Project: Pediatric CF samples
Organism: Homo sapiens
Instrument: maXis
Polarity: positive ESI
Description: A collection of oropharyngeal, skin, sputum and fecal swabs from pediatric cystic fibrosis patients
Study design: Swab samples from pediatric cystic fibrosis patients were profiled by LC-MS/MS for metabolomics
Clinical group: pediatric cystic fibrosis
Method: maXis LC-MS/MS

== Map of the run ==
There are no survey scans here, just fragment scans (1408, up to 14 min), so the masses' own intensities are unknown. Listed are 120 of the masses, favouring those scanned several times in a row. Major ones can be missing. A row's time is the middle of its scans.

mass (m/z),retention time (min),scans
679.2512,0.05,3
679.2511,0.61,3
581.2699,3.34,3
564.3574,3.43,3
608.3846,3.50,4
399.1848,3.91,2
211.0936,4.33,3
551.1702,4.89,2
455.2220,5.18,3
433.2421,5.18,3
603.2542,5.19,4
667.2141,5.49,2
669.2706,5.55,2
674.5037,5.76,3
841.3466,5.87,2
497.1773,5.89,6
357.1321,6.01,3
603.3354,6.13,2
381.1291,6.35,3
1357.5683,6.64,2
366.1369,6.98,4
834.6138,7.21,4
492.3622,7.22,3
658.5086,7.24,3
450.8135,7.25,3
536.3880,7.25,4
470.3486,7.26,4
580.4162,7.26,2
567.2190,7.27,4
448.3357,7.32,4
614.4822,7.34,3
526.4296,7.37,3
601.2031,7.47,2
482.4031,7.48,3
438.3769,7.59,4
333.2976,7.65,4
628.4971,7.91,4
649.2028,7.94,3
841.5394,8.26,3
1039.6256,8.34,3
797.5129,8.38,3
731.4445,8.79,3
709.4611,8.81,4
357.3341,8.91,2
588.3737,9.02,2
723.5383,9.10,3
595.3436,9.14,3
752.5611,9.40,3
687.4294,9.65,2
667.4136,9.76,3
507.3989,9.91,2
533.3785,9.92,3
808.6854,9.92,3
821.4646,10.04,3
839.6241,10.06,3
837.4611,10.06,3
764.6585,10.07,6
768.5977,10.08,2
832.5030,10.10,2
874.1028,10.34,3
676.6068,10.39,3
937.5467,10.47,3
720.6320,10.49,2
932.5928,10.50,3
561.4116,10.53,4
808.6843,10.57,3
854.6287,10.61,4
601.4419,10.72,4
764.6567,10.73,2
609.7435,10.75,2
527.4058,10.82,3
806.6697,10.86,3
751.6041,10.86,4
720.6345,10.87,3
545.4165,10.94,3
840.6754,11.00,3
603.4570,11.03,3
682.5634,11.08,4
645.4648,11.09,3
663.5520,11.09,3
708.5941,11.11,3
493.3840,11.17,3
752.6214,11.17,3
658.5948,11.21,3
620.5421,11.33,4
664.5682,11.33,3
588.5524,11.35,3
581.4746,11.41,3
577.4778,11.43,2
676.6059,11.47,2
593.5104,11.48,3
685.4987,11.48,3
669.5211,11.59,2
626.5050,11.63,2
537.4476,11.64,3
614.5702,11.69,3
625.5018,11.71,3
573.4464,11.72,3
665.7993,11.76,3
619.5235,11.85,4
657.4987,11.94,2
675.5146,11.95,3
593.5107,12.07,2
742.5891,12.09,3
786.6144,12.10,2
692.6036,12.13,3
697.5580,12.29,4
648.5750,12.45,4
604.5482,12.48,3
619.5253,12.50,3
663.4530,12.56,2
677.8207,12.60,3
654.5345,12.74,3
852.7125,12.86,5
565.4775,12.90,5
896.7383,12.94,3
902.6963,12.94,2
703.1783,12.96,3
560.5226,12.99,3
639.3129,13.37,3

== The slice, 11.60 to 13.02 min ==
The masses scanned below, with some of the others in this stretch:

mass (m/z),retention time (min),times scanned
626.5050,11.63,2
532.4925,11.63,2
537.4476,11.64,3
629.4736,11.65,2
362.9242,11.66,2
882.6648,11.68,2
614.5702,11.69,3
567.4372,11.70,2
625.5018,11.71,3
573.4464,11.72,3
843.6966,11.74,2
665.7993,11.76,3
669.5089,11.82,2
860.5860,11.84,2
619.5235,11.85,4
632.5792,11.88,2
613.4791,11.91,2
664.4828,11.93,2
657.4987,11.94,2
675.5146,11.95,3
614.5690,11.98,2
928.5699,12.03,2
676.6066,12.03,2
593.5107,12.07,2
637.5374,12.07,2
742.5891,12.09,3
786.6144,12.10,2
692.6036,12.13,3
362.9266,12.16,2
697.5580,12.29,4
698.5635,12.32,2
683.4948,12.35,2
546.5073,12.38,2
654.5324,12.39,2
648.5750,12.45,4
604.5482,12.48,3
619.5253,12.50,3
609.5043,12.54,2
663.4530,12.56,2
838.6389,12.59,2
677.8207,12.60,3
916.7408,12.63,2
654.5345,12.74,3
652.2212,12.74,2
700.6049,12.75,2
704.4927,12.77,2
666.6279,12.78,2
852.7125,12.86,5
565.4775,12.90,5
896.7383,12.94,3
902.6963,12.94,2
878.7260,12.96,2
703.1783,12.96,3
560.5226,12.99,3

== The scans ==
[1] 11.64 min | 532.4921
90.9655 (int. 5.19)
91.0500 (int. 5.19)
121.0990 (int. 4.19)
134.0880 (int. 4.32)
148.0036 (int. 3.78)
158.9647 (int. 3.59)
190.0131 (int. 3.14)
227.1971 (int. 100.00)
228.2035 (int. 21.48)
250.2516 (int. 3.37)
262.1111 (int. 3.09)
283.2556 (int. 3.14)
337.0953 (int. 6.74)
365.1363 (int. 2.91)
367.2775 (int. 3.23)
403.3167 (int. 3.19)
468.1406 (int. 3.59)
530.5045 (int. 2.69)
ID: Composition C31H66NO5+; not identified further. A better scan would help confirm this. Some main peaks are unassigned, so the spectrum may be mixed.

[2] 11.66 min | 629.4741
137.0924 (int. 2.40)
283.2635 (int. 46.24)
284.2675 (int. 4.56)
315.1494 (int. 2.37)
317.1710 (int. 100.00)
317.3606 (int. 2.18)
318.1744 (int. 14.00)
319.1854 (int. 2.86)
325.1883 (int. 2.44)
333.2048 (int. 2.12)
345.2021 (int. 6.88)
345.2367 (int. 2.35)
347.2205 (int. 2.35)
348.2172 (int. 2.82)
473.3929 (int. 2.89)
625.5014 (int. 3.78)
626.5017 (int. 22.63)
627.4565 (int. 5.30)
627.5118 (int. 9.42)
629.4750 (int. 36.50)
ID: Ion formula probably C39H65O6+. A better scan would help confirm this. Some main peaks are unassigned, so the spectrum may be mixed.

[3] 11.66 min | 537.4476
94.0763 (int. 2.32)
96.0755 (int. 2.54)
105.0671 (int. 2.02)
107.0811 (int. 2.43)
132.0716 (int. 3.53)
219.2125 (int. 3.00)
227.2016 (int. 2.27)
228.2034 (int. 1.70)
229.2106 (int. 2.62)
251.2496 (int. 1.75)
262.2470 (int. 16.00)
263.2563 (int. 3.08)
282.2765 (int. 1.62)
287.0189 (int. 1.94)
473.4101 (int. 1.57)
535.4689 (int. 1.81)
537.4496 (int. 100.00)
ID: Composition C31H62NaO5+; not identified further. This ion alone may not settle the call.

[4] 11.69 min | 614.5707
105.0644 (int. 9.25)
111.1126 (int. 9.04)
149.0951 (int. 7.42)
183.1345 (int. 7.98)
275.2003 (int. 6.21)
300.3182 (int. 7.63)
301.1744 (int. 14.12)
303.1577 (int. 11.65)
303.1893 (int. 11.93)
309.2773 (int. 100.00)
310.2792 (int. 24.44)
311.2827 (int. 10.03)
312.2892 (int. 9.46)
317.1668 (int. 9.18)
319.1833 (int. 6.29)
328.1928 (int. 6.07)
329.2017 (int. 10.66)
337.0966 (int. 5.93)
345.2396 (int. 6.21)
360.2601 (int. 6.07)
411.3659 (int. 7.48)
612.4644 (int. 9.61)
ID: Ion formula probably C37H76NO5+.
Peak assignments: 312.2892: C19H38NO2+; 309.2773: C20H37O2+; 275.2003: C18H27O2+; 149.0951: C10H13O+

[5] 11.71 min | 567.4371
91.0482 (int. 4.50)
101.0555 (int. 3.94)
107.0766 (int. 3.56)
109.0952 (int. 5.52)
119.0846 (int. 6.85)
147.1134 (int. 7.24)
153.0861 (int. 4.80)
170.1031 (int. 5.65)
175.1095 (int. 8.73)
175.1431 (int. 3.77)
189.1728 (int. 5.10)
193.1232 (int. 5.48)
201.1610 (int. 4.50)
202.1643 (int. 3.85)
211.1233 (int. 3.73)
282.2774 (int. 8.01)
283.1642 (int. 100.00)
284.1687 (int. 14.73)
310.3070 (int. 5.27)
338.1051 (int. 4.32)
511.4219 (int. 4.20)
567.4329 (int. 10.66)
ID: Ion formula probably C37H59O4+. A better scan would help confirm this. Some main peaks are unassigned, so the spectrum may be mixed.

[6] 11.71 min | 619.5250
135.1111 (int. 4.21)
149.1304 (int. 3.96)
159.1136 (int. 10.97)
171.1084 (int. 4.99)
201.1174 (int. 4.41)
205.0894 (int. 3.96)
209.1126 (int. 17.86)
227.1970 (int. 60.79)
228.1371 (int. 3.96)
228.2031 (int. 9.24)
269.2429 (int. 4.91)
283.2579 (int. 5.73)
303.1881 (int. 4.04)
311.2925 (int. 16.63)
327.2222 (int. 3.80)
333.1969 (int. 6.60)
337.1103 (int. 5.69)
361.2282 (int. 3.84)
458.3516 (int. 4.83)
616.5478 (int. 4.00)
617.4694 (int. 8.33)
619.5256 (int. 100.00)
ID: Ion formula probably C39H71O5+. A better scan would help confirm this.

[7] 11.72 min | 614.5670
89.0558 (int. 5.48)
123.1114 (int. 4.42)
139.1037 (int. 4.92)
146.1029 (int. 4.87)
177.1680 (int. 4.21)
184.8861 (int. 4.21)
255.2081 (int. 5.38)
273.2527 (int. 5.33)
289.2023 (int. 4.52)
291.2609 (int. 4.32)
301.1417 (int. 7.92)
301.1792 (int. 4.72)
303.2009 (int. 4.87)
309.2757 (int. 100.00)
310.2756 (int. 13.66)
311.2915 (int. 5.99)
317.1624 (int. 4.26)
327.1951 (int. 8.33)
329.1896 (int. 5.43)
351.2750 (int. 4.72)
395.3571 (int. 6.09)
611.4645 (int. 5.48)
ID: Ion formula probably C37H76NO5+. A better scan would help confirm this.

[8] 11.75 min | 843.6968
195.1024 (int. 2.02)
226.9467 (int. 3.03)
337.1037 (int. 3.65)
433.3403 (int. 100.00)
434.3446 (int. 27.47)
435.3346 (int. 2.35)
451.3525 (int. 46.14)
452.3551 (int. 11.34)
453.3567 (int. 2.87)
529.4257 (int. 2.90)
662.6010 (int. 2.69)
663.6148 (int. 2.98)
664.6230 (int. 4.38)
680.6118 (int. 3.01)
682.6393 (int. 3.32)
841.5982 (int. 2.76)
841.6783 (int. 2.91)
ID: Ion formula probably C58H92NaO2+.

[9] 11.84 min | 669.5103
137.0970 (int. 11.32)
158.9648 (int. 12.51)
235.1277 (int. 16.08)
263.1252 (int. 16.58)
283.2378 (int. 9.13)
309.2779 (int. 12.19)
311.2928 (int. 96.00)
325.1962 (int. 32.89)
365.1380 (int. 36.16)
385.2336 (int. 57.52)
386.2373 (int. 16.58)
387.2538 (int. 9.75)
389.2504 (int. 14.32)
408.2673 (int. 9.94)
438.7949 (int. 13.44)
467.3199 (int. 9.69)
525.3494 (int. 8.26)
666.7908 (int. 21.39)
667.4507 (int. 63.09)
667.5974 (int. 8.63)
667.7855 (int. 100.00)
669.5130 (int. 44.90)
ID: Ion formula probably C42H69O6+. A better scan would help confirm this.

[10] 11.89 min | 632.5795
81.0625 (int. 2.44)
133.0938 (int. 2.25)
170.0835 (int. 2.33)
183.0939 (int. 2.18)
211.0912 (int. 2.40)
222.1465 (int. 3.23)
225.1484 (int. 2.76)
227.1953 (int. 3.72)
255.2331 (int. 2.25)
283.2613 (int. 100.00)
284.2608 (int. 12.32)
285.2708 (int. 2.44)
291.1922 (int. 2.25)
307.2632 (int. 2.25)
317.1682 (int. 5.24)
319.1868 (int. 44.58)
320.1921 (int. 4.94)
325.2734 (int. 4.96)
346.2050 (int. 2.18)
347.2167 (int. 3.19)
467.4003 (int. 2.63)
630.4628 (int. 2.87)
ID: Tentatively CCCCCCCCCCCCCCCC(=O)OCCOCCOCCOCCOCCCCCCCCCCCCC or a related isomer (C37H74O6, [M+NH4]+). Likely class: Fatty Acyls.
Possible structures for C37H74O6 [M+NH4]+ (probability): CCCCCCCCCCCCCCCC(=O)OCCOCCOCCOCCOCCCCCCCCCCCCC (0.39); none of these (0.61)
Peak assignments: 325.2734: C20H37O3+; 283.2613: C18H35O2+

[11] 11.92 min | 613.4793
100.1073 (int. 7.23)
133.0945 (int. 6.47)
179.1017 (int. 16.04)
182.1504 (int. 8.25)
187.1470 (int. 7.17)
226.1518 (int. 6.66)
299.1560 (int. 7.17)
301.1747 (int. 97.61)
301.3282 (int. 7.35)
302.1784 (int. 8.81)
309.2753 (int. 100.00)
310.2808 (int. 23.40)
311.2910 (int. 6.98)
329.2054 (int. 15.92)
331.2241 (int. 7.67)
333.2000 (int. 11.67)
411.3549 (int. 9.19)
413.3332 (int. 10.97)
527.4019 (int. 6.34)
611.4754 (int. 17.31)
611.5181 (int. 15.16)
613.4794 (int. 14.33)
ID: Ion formula probably C39H65O5+. A better scan would help confirm this. Some main peaks are unassigned, so the spectrum may be mixed.

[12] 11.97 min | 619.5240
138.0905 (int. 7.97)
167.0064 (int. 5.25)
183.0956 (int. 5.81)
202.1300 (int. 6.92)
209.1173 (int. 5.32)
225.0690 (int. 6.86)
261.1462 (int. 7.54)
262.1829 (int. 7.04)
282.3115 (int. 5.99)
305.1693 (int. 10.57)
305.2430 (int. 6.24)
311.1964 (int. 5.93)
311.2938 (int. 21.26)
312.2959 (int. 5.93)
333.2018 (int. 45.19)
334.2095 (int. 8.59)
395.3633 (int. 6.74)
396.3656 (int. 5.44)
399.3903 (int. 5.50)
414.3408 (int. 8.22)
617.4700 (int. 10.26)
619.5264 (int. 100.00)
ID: Ion formula probably C39H71O5+. A better scan would help confirm this.

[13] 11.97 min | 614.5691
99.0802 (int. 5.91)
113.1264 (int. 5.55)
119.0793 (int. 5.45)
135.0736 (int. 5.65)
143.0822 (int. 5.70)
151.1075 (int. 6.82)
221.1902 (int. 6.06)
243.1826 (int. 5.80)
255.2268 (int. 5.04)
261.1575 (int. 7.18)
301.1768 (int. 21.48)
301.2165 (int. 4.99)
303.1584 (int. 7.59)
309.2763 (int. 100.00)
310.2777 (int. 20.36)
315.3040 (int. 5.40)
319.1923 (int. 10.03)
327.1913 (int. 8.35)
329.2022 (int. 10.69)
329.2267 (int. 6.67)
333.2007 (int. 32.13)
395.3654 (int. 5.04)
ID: Ion formula probably C37H76NO5+.
Peak assignments: 315.3040: C23H39+; 309.2763: C20H37O2+; 221.1902: C15H25O+; 99.0802: C6H11O+

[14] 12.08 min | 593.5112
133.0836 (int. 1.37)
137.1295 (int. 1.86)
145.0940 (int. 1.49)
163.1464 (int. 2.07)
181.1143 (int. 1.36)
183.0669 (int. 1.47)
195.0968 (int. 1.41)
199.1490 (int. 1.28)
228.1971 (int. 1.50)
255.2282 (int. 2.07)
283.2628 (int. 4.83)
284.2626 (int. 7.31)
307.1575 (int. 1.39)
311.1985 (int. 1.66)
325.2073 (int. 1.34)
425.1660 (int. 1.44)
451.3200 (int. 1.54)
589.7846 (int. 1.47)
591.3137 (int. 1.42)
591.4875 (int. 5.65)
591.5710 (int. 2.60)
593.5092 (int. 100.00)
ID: Ion formula probably C37H69O5+. A better scan would help confirm this.

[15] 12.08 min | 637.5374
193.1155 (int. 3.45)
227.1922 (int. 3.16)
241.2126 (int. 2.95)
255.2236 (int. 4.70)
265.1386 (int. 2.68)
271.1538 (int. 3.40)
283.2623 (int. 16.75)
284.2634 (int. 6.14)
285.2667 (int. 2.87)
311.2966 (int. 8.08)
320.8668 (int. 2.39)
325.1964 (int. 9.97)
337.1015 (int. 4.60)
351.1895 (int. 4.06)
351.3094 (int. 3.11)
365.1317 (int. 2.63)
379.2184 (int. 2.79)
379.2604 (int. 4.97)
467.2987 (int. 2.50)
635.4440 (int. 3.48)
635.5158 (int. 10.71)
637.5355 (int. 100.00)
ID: Ion formula probably C39H73O6+. A better scan would help confirm this.

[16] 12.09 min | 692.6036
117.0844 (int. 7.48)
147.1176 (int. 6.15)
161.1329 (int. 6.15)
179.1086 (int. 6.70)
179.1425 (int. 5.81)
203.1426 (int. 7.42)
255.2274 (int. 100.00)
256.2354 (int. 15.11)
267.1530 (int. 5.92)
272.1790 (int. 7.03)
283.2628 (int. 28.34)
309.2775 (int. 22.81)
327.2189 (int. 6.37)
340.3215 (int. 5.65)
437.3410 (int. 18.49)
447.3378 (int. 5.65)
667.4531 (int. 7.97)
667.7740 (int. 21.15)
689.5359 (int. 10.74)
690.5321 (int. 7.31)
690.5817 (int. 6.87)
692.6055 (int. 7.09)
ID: Fragments with one fitting formula: 161.1329 C12H17+.

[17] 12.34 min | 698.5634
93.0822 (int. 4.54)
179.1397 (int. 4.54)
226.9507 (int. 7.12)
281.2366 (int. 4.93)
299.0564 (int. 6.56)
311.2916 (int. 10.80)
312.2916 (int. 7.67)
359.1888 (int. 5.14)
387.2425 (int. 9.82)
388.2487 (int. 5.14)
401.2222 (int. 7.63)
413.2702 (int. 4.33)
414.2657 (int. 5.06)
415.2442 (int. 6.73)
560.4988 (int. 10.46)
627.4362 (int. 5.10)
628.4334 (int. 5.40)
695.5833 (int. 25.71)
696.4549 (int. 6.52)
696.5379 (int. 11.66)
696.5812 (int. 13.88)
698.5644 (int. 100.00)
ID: Unassigned.

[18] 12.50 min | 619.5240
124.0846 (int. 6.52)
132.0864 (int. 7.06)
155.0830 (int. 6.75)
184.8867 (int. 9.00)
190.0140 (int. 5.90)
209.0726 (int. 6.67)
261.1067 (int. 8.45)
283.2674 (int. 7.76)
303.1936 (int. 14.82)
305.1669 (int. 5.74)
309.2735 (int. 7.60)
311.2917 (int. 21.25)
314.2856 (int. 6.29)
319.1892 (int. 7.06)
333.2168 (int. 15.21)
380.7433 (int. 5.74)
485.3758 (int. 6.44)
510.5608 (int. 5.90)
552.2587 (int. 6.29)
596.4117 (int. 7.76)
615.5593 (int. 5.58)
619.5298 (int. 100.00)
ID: Ion formula probably C39H71O5+. A better scan would help confirm this.

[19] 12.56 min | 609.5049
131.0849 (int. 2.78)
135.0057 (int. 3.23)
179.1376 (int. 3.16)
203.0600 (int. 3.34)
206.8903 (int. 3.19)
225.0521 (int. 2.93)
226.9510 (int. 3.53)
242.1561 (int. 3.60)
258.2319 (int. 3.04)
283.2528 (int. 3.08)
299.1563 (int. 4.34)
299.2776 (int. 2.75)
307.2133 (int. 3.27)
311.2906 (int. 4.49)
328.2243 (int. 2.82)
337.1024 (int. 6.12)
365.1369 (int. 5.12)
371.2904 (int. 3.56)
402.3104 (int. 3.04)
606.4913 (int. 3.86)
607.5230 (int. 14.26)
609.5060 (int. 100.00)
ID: Ion formula probably C37H69O6+. A better scan would help confirm this.

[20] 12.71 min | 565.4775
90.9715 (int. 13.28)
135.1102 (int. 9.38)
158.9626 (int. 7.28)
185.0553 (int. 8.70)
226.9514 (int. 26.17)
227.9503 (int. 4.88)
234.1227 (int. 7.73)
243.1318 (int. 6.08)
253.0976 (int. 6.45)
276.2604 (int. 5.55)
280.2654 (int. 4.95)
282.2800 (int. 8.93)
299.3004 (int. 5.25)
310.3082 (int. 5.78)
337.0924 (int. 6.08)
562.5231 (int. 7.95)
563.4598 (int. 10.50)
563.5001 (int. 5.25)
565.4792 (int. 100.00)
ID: Ion formula probably C33H66NaO5+. This ion alone may not settle the call.

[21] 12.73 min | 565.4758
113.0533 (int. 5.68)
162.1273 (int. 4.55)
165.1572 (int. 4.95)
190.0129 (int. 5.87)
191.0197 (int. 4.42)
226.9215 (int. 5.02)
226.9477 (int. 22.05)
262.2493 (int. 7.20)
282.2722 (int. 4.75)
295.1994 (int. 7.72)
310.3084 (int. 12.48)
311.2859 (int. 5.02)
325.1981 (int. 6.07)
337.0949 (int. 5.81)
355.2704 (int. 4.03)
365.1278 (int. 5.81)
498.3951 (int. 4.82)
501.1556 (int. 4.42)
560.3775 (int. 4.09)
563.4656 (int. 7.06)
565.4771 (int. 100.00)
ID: Ion formula probably C33H66NaO5+. This ion alone may not settle the call.

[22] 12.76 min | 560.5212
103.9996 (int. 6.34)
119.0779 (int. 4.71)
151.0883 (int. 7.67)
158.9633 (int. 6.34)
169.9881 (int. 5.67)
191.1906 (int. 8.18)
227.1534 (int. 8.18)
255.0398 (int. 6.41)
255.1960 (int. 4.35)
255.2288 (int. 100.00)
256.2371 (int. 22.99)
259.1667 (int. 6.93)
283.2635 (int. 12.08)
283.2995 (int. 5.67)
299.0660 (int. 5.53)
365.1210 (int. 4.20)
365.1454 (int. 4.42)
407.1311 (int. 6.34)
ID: Ion formula probably C33H70NO5+. A better scan would help confirm this. Some main peaks are unassigned, so the spectrum may be mixed.

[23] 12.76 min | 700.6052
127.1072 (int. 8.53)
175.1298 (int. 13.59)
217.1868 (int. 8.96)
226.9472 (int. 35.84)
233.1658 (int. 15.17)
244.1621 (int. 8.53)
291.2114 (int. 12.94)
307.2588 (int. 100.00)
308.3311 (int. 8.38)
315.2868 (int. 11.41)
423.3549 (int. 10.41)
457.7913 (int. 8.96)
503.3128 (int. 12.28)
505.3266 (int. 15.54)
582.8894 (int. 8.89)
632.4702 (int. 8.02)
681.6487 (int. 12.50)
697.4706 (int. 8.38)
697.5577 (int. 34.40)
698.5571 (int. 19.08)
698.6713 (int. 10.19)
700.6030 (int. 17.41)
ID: Ion formula probably C41H82NO7+. A better scan would help confirm this. Some main peaks are unassigned, so the spectrum may be mixed.

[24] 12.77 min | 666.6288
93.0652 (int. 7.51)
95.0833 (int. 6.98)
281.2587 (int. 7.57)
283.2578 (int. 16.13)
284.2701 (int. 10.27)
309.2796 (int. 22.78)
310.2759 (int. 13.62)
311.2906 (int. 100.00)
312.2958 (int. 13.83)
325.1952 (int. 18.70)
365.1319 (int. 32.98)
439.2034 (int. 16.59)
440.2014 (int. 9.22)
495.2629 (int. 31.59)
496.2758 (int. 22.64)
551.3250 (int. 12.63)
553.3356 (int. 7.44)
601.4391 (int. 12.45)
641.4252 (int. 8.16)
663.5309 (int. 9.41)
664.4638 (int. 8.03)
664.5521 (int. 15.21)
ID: Ion formula probably C42H82NO4+. What was isolated is the M+2 isotope of that ion.

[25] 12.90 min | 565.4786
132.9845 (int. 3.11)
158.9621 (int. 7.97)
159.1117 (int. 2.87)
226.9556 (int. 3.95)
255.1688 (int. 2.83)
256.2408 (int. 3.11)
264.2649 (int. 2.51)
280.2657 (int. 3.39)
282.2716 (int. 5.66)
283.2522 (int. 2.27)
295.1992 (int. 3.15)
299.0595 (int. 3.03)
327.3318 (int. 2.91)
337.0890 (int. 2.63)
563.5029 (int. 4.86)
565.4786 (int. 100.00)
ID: Composition C33H66NaO5+; not identified further. This ion alone may not settle the call.

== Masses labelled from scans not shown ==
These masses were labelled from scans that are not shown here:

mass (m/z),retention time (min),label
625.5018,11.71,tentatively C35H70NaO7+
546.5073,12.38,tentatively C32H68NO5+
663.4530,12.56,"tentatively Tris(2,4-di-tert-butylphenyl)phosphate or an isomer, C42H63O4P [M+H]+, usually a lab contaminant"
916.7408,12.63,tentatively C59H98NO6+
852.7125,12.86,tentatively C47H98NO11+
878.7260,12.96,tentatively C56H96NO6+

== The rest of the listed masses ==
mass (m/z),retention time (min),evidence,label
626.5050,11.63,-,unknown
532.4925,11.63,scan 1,probably C31H66NO5+ (the spectrum may be mixed)
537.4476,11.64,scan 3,probably C31H62NaO5+
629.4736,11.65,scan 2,tentatively C39H65O6+ (the spectrum may be mixed)
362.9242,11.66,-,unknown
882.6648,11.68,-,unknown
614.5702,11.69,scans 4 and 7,tentatively C37H76NO5+
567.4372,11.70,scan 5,tentatively C37H59O4+ (the spectrum may be mixed)
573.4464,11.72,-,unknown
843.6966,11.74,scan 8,tentatively C58H92NaO2+
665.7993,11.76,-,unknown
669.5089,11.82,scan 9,tentatively C42H69O6+
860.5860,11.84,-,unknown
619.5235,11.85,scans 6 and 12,tentatively C39H71O5+
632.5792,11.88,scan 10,"tentatively CCCCCCCCCCCCCCCC(=O)OCCOCCOCCOCCOCCCCCCCCCCCCC or an isomer, C37H74O6 [M+NH4]+, usually a lab contaminant"
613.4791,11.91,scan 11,tentatively C39H65O5+ (the spectrum may be mixed)
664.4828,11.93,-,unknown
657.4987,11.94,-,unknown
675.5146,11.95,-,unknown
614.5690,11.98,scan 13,tentatively C37H76NO5+
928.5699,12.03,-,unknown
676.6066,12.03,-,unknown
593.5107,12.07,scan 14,tentatively C37H69O5+
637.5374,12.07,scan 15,tentatively C39H73O6+
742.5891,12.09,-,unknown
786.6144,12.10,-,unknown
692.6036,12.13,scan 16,unknown
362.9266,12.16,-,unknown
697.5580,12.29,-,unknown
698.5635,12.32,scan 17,unknown
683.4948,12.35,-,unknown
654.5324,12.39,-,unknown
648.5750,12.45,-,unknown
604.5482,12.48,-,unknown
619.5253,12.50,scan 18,tentatively C39H71O5+
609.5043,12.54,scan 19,tentatively C37H69O6+
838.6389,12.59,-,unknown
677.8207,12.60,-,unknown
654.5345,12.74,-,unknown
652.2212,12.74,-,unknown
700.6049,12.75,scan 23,tentatively C41H82NO7+ (the spectrum may be mixed)
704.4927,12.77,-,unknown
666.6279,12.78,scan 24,perhaps an isotope peak of C42H82NO4+
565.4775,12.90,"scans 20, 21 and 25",tentatively C33H66NaO5+
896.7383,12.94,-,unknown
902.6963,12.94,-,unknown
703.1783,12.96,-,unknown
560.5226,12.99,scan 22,tentatively C33H70NO5+ (the spectrum may be mixed)